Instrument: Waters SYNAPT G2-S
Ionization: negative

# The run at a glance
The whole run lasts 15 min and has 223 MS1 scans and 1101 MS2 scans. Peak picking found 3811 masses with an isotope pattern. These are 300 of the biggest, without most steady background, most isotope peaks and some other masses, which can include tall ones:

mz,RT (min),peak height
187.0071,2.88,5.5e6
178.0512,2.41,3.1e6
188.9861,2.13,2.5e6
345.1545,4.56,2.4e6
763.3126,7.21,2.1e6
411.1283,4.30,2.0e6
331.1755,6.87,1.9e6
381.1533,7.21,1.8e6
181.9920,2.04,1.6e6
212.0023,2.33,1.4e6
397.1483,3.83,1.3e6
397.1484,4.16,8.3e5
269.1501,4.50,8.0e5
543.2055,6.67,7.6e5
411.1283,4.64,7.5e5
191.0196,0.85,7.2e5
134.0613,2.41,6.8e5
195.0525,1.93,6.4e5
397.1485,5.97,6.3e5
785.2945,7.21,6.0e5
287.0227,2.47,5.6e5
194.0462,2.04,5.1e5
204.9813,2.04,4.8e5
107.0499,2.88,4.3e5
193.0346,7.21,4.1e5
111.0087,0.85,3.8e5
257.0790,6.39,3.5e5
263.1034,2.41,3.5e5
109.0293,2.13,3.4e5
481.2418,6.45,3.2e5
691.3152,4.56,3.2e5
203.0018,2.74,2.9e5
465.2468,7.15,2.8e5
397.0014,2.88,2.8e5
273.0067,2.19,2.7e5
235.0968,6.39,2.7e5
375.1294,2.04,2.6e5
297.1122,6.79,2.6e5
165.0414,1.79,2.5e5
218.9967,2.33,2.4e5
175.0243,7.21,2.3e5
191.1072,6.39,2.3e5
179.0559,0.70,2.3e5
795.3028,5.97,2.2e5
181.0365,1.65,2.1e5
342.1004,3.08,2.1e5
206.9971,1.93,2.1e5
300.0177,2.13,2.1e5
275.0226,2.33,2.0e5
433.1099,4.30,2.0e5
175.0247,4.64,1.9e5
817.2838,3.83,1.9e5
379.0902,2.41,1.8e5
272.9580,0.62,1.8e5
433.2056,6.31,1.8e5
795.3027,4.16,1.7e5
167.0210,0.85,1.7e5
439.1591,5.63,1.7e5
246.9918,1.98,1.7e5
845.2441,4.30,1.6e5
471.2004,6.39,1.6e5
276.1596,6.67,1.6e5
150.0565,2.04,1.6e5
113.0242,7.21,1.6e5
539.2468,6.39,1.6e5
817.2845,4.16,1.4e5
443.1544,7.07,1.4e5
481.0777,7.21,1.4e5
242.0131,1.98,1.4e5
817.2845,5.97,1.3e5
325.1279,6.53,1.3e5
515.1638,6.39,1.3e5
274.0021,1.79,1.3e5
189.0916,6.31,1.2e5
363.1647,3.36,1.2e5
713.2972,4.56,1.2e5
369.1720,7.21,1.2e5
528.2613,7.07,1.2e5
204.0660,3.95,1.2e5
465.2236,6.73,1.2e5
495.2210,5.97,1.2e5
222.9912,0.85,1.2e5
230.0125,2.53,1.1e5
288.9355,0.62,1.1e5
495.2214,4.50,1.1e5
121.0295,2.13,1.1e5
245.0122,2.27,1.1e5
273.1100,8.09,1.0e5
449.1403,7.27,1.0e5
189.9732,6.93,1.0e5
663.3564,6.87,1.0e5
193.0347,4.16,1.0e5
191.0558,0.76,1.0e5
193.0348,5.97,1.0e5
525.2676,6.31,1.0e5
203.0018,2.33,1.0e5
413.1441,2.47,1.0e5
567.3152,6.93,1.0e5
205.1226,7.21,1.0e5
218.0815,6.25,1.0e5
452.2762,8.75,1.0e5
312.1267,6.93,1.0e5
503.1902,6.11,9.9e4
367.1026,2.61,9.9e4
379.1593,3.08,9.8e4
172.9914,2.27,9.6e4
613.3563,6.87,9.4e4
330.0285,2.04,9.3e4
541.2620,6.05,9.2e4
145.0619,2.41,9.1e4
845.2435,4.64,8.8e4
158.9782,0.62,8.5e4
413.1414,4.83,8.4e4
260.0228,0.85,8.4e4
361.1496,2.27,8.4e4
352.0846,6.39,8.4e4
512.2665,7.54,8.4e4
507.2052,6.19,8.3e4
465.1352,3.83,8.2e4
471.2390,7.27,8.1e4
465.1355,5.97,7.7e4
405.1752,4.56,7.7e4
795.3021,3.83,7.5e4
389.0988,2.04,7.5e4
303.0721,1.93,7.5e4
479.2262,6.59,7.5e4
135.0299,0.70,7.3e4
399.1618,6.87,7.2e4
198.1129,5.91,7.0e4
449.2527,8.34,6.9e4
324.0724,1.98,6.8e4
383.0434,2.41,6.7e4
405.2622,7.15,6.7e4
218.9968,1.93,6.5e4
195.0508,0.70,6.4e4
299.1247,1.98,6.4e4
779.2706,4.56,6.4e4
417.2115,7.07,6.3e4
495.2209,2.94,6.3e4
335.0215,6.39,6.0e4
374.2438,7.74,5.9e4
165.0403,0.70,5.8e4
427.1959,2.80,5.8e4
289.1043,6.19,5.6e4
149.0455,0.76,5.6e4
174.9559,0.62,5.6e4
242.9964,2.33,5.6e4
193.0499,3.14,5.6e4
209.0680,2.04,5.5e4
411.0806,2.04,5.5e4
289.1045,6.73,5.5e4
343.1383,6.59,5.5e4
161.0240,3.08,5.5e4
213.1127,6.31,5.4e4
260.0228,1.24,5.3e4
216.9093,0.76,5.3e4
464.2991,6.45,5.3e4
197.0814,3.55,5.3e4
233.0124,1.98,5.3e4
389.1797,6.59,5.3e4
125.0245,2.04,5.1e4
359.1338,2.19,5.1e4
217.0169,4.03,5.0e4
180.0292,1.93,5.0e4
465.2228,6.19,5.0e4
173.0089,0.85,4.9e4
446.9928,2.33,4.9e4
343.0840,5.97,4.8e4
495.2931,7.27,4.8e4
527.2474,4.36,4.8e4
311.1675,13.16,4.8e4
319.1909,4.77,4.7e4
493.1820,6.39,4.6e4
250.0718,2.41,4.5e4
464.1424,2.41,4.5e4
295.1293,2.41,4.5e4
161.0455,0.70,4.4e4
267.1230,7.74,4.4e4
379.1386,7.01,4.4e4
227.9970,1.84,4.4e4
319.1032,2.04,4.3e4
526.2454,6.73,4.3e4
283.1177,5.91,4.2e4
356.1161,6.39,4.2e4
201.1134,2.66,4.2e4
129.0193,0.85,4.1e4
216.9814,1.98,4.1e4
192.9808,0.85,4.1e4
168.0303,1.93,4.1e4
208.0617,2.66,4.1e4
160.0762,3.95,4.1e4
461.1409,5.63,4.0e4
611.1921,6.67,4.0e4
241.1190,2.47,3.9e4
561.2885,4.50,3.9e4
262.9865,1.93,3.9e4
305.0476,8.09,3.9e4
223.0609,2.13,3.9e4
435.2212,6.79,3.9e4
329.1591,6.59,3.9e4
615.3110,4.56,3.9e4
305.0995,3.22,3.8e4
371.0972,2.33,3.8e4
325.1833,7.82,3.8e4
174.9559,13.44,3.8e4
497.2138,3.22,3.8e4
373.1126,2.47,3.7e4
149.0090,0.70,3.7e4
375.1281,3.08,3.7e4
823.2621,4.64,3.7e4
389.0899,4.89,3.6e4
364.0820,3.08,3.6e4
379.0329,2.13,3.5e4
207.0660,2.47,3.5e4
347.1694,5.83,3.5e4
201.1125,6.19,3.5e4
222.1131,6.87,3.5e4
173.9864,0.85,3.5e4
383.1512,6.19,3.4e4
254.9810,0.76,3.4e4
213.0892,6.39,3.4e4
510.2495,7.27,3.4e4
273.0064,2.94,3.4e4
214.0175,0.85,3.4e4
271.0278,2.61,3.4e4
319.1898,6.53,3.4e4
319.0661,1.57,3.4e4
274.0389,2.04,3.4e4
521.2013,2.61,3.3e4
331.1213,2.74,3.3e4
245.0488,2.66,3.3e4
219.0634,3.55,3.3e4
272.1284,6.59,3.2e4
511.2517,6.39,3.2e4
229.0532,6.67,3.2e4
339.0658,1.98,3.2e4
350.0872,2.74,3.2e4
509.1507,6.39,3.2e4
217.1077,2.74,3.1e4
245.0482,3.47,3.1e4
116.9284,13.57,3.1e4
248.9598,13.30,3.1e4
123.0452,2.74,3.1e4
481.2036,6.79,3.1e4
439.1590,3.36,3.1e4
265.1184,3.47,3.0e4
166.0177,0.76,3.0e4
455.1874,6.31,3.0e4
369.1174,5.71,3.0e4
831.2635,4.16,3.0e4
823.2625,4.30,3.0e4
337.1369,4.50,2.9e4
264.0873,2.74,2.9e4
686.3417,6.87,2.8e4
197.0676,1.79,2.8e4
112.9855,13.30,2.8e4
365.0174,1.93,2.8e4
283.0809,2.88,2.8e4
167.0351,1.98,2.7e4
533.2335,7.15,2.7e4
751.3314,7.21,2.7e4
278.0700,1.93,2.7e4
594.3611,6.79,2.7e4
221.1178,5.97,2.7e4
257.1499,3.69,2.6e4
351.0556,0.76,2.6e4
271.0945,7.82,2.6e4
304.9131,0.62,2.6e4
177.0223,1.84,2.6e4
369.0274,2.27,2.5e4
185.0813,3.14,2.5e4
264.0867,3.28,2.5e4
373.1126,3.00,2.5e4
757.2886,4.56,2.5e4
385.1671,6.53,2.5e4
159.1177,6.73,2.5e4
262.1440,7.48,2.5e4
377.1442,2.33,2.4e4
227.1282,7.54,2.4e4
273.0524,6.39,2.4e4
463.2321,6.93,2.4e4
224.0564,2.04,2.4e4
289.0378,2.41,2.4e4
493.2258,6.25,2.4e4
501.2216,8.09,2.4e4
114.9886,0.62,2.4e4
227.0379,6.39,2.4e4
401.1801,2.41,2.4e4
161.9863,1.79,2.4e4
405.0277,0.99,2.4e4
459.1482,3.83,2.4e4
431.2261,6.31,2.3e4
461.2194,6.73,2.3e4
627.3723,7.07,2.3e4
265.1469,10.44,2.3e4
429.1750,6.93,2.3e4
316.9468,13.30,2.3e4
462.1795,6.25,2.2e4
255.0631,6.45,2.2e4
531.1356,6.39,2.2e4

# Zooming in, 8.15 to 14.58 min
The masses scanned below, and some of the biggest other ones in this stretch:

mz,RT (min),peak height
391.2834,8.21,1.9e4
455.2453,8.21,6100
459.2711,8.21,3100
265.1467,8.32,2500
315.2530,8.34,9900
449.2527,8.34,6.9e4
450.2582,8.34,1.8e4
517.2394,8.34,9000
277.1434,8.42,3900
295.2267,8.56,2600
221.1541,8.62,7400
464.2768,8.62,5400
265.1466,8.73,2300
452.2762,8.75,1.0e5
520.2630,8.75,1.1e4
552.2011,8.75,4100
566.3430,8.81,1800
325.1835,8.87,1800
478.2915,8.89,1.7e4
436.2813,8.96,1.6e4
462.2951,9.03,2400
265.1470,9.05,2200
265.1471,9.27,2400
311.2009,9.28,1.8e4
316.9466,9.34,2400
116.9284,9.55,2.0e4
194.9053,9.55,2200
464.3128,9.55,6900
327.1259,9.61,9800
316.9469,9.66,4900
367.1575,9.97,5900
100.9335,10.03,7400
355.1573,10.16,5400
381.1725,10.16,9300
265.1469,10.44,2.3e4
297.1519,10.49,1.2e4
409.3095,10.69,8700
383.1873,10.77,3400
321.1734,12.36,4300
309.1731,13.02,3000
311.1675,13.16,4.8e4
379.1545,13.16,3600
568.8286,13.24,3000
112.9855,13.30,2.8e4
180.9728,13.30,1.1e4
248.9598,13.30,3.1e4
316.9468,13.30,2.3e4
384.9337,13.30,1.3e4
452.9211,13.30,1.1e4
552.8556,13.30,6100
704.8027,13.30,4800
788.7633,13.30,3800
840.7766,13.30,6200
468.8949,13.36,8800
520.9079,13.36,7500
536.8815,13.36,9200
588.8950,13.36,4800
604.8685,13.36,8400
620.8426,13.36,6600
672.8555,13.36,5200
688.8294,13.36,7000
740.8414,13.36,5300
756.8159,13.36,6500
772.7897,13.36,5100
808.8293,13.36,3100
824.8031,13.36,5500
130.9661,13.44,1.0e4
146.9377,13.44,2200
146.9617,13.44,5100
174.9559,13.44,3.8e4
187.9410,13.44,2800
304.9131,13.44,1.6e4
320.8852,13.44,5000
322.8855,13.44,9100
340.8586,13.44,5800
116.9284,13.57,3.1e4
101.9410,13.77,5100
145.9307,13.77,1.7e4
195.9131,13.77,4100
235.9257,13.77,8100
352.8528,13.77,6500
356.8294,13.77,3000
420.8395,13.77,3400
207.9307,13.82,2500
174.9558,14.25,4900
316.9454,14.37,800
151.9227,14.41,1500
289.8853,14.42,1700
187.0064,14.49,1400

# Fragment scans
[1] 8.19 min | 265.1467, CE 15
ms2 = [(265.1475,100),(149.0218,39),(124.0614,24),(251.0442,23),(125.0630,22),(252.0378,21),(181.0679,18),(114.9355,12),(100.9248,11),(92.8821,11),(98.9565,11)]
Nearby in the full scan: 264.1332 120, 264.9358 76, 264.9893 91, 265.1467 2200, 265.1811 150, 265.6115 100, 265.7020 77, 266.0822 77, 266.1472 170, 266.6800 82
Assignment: Ion formula C12H25O4S-; adduct and structure open. A better scan would help confirm this. Some main peaks are unassigned, so the spectrum may be mixed.

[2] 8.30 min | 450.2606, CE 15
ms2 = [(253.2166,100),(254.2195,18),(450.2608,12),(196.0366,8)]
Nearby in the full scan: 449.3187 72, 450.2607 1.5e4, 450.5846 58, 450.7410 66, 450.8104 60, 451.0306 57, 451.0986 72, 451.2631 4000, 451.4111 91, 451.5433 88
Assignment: Lipid: LPE 16:1 (C21H42NO7P, [M-H]-).
Peak assignments:
  m/z 196.0366 C5H11NO5P-
  m/z 253.2166 C16H29O2-
  m/z 450.2608 C21H41NO7P- precursor

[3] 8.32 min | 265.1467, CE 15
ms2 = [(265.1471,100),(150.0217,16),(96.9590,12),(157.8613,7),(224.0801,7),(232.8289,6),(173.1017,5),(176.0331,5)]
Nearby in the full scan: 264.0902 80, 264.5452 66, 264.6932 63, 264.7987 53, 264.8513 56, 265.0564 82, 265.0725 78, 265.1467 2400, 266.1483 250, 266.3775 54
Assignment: Ion formula probably C12H25O4S-. A better scan would help confirm this.

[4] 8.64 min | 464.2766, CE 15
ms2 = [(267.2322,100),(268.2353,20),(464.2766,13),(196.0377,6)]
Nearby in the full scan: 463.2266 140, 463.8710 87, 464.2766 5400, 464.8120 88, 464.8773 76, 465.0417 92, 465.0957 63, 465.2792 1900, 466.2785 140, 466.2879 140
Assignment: Level 3: LPE 17:1 | C22H44NO7P | [M-H]-. The chain is known only by its carbons and double bonds.
Peak assignments:
  m/z 196.0377 C5H11NO5P-
  m/z 267.2322 C17H31O2-
  m/z 464.2766 C22H43NO7P- precursor

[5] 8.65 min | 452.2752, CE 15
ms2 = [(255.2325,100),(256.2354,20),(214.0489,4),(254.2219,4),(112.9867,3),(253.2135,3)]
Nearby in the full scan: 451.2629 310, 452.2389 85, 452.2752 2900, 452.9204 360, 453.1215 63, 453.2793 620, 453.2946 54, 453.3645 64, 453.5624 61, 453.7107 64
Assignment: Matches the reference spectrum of LPE 16:0: C21H44NO7P, ion [M-H]-.
Peak assignments:
  m/z 214.0489 C5H13NO6P-
  m/z 255.2325 C16H31O2-

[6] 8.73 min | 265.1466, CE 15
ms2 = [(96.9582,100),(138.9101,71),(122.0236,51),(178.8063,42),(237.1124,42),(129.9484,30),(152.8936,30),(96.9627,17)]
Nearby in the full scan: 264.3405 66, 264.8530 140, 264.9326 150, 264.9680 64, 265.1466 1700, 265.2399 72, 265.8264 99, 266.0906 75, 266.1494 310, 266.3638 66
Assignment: Ion formula probably C12H25O4S-. A better scan would help confirm this. Some main peaks are unassigned, so the spectrum may be mixed.

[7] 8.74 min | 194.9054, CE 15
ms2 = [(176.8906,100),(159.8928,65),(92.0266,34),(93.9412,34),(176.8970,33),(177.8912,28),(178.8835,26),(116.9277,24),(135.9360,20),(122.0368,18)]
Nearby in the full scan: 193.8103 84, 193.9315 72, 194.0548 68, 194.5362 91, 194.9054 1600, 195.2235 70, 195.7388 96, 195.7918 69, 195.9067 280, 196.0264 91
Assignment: Likely inorganic or metal-containing ion. A better scan would help confirm this.

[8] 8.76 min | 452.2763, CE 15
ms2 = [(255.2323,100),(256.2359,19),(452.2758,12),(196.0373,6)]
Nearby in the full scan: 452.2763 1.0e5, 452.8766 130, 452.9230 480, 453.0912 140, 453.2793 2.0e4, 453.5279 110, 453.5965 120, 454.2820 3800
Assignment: lysophosphatidylethanolamine; LPE 16:0; C21H44NO7P; [M-H]-. Branching and the place of the chain on the backbone are not determined.
Peak assignments:
  m/z 196.0373 C5H11NO5P-
  m/z 255.2323 C16H31O2-
  m/z 452.2758 C21H43NO7P- precursor

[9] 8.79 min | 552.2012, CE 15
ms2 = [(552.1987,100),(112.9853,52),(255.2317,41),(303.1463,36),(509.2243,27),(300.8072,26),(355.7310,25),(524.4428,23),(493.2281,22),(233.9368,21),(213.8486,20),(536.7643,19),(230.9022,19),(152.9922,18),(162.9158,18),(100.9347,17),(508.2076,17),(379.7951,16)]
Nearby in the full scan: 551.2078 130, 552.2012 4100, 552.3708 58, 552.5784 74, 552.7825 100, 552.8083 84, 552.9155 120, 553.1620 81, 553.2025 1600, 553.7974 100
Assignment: Unassigned.

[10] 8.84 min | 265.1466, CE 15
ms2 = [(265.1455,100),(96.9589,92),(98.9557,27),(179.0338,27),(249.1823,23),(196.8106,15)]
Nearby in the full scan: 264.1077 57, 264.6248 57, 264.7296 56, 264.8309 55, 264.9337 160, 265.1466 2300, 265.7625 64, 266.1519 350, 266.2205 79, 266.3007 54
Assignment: Ranked ion formulas (unconfirmed): C12H25O4S-, score 0.12.

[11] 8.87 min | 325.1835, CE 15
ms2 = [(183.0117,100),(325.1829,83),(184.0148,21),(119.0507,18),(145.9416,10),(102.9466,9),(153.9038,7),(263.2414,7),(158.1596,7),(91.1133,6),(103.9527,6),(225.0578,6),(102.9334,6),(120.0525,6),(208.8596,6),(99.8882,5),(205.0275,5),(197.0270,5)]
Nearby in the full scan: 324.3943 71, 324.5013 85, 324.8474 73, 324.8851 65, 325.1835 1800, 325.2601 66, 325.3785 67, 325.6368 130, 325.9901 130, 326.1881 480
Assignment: C18H29O3S-; most likely C18H30O3S as [M-H]-. No structure assigned. Class: Benzene and substituted derivatives. A better scan would help confirm this.
Possible structures for C18H30O3S [M-H]- (probability):
  Dodecylbenzenesulfonic acid, CCCCCCCCCCCCc1ccc(S(=O)(=O)O)cc1, p=0.09
  4-dodecan-3-ylbenzenesulfonic acid, CCCCCCCCCC(CC)c1ccc(S(=O)(=O)O)cc1, p=0.04
  not listed, p=0.87
Peak assignments:
  m/z 119.0507 C8H7O-
  m/z 183.0117 C8H7O3S-
  m/z 197.0270 C9H9O3S-
  m/z 225.0578 C11H13O3S-
  m/z 325.1829 C18H29O3S- precursor

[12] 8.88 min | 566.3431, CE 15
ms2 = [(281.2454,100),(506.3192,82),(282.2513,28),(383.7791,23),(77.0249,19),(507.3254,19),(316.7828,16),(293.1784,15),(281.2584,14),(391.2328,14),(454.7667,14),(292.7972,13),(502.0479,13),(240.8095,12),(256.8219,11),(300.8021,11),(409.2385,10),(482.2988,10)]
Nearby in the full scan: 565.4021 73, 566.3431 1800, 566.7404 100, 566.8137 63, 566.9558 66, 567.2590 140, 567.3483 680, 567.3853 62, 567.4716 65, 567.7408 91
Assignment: Ion formula probably C27H53NO9P-. Some main peaks are unassigned, so the spectrum may be mixed.

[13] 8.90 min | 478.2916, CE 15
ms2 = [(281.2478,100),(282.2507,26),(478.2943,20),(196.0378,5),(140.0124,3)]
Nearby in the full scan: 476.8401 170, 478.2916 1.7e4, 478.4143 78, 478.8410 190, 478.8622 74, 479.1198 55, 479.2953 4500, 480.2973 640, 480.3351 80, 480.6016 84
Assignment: LPE 18:1, C23H46NO7P, [M-H]-; lysophosphatidylethanolamine by its class-specific fragments. The chain is known only by its carbons and double bonds.
Peak assignments:
  m/z 196.0378 C5H11NO5P-
  m/z 281.2478 C18H33O2-
  m/z 478.2943 C23H45NO7P- precursor

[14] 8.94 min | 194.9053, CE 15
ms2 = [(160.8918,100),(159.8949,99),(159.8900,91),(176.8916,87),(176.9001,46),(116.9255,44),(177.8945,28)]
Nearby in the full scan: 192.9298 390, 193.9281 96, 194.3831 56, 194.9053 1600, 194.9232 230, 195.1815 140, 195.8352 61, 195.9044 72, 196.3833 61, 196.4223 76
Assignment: Likely inorganic or metal-containing ion.

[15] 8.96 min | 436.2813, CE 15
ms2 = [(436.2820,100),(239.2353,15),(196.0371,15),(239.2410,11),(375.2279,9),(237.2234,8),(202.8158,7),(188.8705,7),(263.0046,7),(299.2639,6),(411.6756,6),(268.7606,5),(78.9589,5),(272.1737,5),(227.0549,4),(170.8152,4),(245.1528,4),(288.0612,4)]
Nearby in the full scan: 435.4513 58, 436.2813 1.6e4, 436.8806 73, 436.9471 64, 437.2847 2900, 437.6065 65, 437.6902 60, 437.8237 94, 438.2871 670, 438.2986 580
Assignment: Ion formula C21H43NO6P-; adduct and structure open. A better scan would help confirm this.

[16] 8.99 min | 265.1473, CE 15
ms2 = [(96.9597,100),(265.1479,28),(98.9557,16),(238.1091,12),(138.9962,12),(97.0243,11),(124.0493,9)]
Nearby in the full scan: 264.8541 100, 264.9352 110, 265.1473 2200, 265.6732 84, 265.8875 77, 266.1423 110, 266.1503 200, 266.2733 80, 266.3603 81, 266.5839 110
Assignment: C12H25O4S-; most likely C12H26O4S as [M-H]-. No structure assigned. Class: Organic sulfuric acids and derivatives.
Peak assignments:
  m/z 96.9597 HO4S-
  m/z 265.1479 C12H25O4S- precursor

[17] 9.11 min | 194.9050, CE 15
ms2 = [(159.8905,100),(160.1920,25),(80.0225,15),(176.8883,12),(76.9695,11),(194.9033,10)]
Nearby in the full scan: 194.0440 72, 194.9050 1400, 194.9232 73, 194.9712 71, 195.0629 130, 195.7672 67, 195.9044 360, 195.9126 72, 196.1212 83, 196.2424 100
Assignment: Likely inorganic or metal-containing ion. A better scan would help confirm this. The spectrum may be mixed.

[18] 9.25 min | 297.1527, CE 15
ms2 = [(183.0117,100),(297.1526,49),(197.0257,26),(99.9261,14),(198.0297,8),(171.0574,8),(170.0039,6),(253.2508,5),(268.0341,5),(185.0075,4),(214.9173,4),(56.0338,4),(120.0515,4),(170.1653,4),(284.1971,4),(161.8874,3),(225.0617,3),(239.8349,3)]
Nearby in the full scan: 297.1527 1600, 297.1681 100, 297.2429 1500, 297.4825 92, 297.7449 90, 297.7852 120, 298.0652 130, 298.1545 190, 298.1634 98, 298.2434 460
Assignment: [M-H]- of C16H26O3S; a weak lead is C10-LAS, CCCCCCC(CCC)c1ccc(S(=O)(=O)O)cc1 or something close to it. The spectrum may be mixed.
Possible structures for C16H26O3S [M-H]- (probability):
  C10-LAS, CCCCCCC(CCC)c1ccc(S(=O)(=O)O)cc1, p=0.12
  4-decylbenzenesulfonic acid, CCCCCCCCCCc1ccc(S(=O)(=O)O)cc1, p=0.04
  4-decan-5-ylbenzenesulfonic acid, CCCCCC(CCCC)c1ccc(S(=O)(=O)O)cc1, p=0.04
  not listed, p=0.80
Peak assignments:
  m/z 183.0117 C8H7O3S-
  m/z 297.1526 C16H25O3S- precursor

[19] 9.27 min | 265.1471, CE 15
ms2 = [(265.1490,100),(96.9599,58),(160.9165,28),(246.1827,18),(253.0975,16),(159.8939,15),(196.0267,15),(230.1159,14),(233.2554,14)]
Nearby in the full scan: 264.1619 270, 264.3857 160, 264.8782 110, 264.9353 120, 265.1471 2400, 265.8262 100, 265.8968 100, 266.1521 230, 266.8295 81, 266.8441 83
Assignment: Ion formula probably C12H25O4S-.

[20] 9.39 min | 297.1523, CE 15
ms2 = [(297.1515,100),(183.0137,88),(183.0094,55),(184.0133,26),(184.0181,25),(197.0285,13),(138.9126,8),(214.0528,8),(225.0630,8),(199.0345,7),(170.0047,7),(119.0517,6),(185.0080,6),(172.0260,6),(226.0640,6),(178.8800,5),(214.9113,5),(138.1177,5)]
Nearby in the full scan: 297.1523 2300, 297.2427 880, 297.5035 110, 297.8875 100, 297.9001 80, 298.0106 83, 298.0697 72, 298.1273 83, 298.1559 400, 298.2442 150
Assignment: Ion formula C16H25O3S-; adduct and structure open. A better scan would help confirm this. The spectrum may be mixed.

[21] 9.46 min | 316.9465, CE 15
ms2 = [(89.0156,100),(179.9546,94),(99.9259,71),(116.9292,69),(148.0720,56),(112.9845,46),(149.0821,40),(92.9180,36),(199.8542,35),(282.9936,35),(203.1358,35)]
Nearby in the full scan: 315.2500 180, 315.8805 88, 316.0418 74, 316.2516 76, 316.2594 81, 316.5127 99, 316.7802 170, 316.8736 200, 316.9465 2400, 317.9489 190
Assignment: Likely inorganic or metal-containing ion. A better scan would help confirm this.

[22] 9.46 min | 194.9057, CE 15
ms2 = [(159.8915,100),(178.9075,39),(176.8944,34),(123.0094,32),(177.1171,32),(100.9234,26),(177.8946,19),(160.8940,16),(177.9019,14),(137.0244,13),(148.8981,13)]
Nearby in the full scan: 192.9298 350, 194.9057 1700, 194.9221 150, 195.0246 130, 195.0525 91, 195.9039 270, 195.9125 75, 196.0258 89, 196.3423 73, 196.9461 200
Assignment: Likely inorganic or metal-containing ion. A better scan would help confirm this. The spectrum may be mixed.

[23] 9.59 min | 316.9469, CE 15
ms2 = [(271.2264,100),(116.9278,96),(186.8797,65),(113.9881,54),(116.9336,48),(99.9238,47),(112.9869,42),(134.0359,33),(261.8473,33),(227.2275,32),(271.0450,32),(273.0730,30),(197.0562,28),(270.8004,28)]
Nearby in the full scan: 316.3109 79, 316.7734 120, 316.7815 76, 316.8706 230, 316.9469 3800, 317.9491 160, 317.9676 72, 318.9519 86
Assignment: Likely inorganic or metal-containing ion. A better scan would help confirm this.

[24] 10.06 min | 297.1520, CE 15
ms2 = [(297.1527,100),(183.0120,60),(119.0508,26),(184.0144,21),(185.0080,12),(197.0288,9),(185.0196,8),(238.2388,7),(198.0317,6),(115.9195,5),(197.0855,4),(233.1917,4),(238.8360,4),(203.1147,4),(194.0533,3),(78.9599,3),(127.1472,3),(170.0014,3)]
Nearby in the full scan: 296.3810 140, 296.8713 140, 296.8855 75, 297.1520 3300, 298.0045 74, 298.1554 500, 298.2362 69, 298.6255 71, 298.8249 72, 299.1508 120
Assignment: C16H25O3S-; most likely C16H26O3S as [M-H]-. No structure assigned. Class: Benzene and substituted derivatives. A better scan would help confirm this.
Possible structures for C16H26O3S [M-H]- (probability):
  4-decan-5-ylbenzenesulfonic acid, CCCCCC(CCCC)c1ccc(S(=O)(=O)O)cc1, p=0.12
  4-decan-3-ylbenzenesulfonic acid, CCCCCCCC(CC)c1ccc(S(=O)(=O)O)cc1, p=0.04
  C10-LAS, CCCCCCC(CCC)c1ccc(S(=O)(=O)O)cc1, p=0.03
  not listed, p=0.81
Peak assignments:
  m/z 119.0508 C8H7O-
  m/z 183.0120 C8H7O3S-
  m/z 197.0288 C9H9O3S-
  m/z 233.1917 C16H25O-
  m/z 297.1527 C16H25O3S- precursor

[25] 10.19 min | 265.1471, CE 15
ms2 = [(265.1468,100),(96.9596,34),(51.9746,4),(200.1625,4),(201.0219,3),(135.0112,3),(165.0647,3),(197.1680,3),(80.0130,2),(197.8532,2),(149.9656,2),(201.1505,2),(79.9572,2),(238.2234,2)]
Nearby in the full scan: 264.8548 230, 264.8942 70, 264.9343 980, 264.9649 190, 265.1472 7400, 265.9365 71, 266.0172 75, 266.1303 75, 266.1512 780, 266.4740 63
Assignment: C12H25O4S-; most likely C12H26O4S as [M-H]-. No structure assigned. Class: Organic sulfuric acids and derivatives.
Possible structures for C12H26O4S [M-H]- (probability):
  Dodecyl sulfate, CCCCCCCCCCCCOS(=O)(=O)O, p=0.19
  dodecan-5-yl hydrogen sulfate, CCCCCCCC(CCCC)OS(=O)(=O)O, p=0.05
  dodecan-4-yl hydrogen sulfate, CCCCCCCCC(CCC)OS(=O)(=O)O, p=0.05
  not listed, p=0.71
Peak assignments:
  m/z 96.9596 HO4S-
  m/z 135.0112 C4H7O3S-
  m/z 201.1505 C11H21O3-
  m/z 265.1468 C12H25O4S- precursor

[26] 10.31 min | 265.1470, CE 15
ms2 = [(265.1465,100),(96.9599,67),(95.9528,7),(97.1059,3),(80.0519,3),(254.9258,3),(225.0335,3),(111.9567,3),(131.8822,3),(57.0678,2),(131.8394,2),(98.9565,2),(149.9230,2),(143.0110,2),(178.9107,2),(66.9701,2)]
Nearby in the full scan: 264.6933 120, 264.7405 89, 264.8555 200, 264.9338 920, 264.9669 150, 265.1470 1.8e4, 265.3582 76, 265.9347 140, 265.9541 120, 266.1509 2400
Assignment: C12H25O4S-; most likely C12H26O4S as [M-H]-. No structure assigned. Class: Organic sulfuric acids and derivatives.
Possible structures for C12H26O4S [M-H]- (probability):
  Dodecyl sulfate, CCCCCCCCCCCCOS(=O)(=O)O, p=0.26
  2-butyloctyl hydrogen sulfate, CCCCCCC(CCCC)COS(=O)(=O)O, p=0.07
  7-methylundecyl hydrogen sulfate, CCCCC(C)CCCCCCOS(=O)(=O)O, p=0.06
  2-methylundecyl hydrogen sulfate, CCCCCCCCCC(C)COS(=O)(=O)O, p=0.05
  not listed, p=0.56
Peak assignments:
  m/z 96.9599 HO4S-
  m/z 265.1465 C12H25O4S- precursor

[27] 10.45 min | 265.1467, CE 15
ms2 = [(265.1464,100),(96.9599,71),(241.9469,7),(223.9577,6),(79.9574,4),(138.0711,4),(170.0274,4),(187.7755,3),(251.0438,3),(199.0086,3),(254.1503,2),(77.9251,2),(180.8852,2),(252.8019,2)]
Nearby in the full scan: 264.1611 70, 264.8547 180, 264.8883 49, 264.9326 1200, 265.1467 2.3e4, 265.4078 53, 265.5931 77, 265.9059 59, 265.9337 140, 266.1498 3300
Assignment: Ion formula probably C12H25O4S-. Class: Organic sulfuric acids and derivatives.
Possible structures for C12H26O4S [M-H]- (probability):
  Dodecyl sulfate, CCCCCCCCCCCCOS(=O)(=O)O, p=0.14
  dodecan-5-yl hydrogen sulfate, CCCCCCCC(CCCC)OS(=O)(=O)O, p=0.05
  dodecan-4-yl hydrogen sulfate, CCCCCCCCC(CCC)OS(=O)(=O)O, p=0.05
  not listed, p=0.76
Peak assignments:
  m/z 96.9599 HO4S-
  m/z 265.1464 C12H25O4S- precursor

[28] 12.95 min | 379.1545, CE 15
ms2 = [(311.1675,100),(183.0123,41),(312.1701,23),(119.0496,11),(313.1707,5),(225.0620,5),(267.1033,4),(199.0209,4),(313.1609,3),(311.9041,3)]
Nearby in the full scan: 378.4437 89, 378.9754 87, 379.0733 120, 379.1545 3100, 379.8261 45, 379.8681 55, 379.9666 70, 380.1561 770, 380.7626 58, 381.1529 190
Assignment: Ion formula probably C18H28NaO5S-. This ion alone may not settle the call.
Peak assignments:
  m/z 119.0496 C8H7O-
  m/z 183.0123 C8H7O3S-

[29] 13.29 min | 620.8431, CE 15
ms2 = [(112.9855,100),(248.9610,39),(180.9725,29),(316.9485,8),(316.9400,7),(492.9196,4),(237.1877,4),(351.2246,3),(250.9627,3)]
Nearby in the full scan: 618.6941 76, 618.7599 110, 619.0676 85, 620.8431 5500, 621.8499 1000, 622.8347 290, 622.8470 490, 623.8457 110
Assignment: Likely inorganic or metal-containing ion.

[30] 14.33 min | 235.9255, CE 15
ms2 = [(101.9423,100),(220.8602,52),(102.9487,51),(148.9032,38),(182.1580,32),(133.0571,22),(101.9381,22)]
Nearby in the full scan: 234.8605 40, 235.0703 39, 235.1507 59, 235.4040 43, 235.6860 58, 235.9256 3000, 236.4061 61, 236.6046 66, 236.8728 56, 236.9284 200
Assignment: Likely inorganic or metal-containing ion. A better scan would help confirm this.

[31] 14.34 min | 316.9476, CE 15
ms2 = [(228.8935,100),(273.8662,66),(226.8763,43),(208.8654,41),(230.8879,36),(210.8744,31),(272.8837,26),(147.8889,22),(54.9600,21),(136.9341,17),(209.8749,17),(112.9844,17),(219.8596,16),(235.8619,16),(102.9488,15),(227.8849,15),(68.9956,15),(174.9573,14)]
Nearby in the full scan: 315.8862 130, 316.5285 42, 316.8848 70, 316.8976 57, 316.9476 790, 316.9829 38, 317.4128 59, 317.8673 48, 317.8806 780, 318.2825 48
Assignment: Likely inorganic or metal-containing ion. A better scan would help confirm this.

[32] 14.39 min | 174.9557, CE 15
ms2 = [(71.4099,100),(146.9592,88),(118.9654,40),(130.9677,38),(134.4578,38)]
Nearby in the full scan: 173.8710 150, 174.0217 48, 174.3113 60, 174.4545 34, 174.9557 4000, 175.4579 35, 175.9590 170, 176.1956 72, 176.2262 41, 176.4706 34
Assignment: Likely inorganic or metal-containing ion. A better scan would help confirm this.

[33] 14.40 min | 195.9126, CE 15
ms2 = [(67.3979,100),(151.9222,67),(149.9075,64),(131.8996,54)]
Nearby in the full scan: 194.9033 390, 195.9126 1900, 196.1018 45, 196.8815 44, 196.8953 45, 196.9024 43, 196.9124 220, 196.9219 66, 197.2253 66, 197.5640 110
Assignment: Likely inorganic or metal-containing ion.

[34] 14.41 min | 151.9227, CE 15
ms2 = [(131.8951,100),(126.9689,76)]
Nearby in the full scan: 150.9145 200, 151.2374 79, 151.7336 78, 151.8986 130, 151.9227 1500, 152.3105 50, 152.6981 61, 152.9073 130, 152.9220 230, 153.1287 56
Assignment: Likely inorganic or metal-containing ion. A better scan would help confirm this.

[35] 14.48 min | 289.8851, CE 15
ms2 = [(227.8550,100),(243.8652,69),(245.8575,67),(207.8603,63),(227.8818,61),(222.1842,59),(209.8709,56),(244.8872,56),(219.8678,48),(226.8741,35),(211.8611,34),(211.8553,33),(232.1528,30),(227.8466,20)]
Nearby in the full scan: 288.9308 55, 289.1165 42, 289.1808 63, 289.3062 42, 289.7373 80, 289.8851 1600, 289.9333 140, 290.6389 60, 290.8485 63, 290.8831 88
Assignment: Likely inorganic or metal-containing ion. A better scan would help confirm this.

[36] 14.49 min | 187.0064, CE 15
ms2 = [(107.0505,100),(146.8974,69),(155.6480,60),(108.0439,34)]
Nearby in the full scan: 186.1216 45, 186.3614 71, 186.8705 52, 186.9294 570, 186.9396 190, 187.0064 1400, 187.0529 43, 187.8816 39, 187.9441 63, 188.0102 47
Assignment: C7H7O4S-; most likely C7H8O4S as [M-H]-. No structure assigned. Some main peaks are unassigned, so the spectrum may be mixed.

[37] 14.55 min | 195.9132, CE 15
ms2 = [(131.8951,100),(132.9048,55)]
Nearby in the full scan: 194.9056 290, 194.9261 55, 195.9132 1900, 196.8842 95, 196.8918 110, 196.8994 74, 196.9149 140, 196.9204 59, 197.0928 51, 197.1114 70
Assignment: Ion formula probably C5HCl3NO-. A better scan would help confirm this. Some main peaks are unassigned, so the spectrum may be mixed.

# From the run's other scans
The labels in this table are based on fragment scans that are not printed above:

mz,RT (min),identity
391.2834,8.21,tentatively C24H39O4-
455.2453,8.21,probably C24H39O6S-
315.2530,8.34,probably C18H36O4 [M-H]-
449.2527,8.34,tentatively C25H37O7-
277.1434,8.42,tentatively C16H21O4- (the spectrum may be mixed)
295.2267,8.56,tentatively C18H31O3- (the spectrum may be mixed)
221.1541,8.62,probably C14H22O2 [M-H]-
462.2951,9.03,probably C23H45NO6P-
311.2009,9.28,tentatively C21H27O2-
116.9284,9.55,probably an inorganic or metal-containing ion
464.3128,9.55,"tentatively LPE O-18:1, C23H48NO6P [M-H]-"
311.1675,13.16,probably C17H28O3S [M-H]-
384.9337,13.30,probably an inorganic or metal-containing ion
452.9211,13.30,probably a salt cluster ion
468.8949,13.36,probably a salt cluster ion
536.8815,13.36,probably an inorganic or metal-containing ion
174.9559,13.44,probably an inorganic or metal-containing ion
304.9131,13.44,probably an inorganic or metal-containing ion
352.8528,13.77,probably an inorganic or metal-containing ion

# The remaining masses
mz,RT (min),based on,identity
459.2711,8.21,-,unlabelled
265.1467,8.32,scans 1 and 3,probably C12H25O4S- (the spectrum may be mixed)
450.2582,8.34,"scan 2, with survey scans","probably an isotope peak of 449.2527, and not the ion that its scan alone suggests"
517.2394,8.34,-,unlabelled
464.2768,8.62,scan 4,"LPE 17:1, C22H44NO7P [M-H]-"
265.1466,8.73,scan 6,tentatively C12H25O4S- (the spectrum may be mixed)
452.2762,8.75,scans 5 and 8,"putatively LPE 16:0, C21H44NO7P [M-H]-"
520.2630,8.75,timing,probably [M-H+HCOONa]- of the molecule that gives 452.2762 (putatively LPE 16:0)
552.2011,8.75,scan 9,unlabelled
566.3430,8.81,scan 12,tentatively C27H53NO9P- (the spectrum may be mixed)
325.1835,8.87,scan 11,probably C18H30O3S [M-H]-
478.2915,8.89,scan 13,"LPE 18:1, C23H46NO7P [M-H]-"
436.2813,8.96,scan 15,probably C21H43NO6P-
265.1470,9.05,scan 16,probably C12H26O4S [M-H]-
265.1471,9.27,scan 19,tentatively C12H25O4S-
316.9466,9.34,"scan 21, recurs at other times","probably an inorganic or metal-containing ion (perhaps background, or a peak's tail)"
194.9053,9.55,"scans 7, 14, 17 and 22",probably an inorganic or metal-containing ion
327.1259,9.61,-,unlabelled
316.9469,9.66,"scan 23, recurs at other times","probably an inorganic or metal-containing ion (perhaps background, or a peak's tail)"
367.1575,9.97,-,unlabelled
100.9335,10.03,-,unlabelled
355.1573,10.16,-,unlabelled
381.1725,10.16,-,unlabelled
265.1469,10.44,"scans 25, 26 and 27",probably C12H26O4S [M-H]-
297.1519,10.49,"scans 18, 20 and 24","tentatively C10-LAS or an isomer, C16H26O3S [M-H]- (the spectrum may be mixed), usually a lab contaminant"
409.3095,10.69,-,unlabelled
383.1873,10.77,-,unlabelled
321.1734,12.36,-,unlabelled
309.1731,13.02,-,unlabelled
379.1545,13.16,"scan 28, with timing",probably [M-H+HCOONa]- of the molecule that gives 311.1675 (C17H28O3S)
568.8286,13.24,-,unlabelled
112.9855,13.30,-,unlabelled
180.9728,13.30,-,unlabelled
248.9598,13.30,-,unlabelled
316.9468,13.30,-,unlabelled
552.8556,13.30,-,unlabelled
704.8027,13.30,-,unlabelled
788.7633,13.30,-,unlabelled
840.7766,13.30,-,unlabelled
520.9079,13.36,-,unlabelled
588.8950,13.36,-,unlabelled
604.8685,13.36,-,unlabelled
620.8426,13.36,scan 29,probably an inorganic or metal-containing ion
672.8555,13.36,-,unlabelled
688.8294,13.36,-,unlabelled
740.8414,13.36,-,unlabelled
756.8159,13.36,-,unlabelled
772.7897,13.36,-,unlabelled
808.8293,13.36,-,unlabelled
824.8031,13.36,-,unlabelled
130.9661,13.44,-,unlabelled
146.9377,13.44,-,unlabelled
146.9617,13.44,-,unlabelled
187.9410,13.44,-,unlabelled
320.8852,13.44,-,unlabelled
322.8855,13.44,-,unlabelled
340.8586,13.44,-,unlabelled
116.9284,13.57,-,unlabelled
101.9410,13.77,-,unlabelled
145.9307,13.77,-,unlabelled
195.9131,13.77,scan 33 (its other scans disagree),probably an inorganic or metal-containing ion
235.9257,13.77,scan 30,probably an inorganic or metal-containing ion
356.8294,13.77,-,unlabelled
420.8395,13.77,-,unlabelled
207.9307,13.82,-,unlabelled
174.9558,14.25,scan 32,probably an inorganic or metal-containing ion
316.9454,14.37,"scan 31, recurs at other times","probably an inorganic or metal-containing ion (perhaps background, or a peak's tail)"
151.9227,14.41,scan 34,probably an inorganic or metal-containing ion
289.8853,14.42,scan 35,probably an inorganic or metal-containing ion
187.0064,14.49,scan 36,probably C7H8O4S [M-H]- (the spectrum may be mixed)

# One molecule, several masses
- At 8.75 min, 2 masses probably come from one molecule, putatively LPE 16:0 (C21H44NO7P): 452.2762 [M-H]- and 520.2630 [M-H+HCOONa]-.
- At 13.16 min, 2 masses probably come from one molecule, C17H28O3S: 311.1675 [M-H]- and 379.1545 [M-H+HCOONa]-.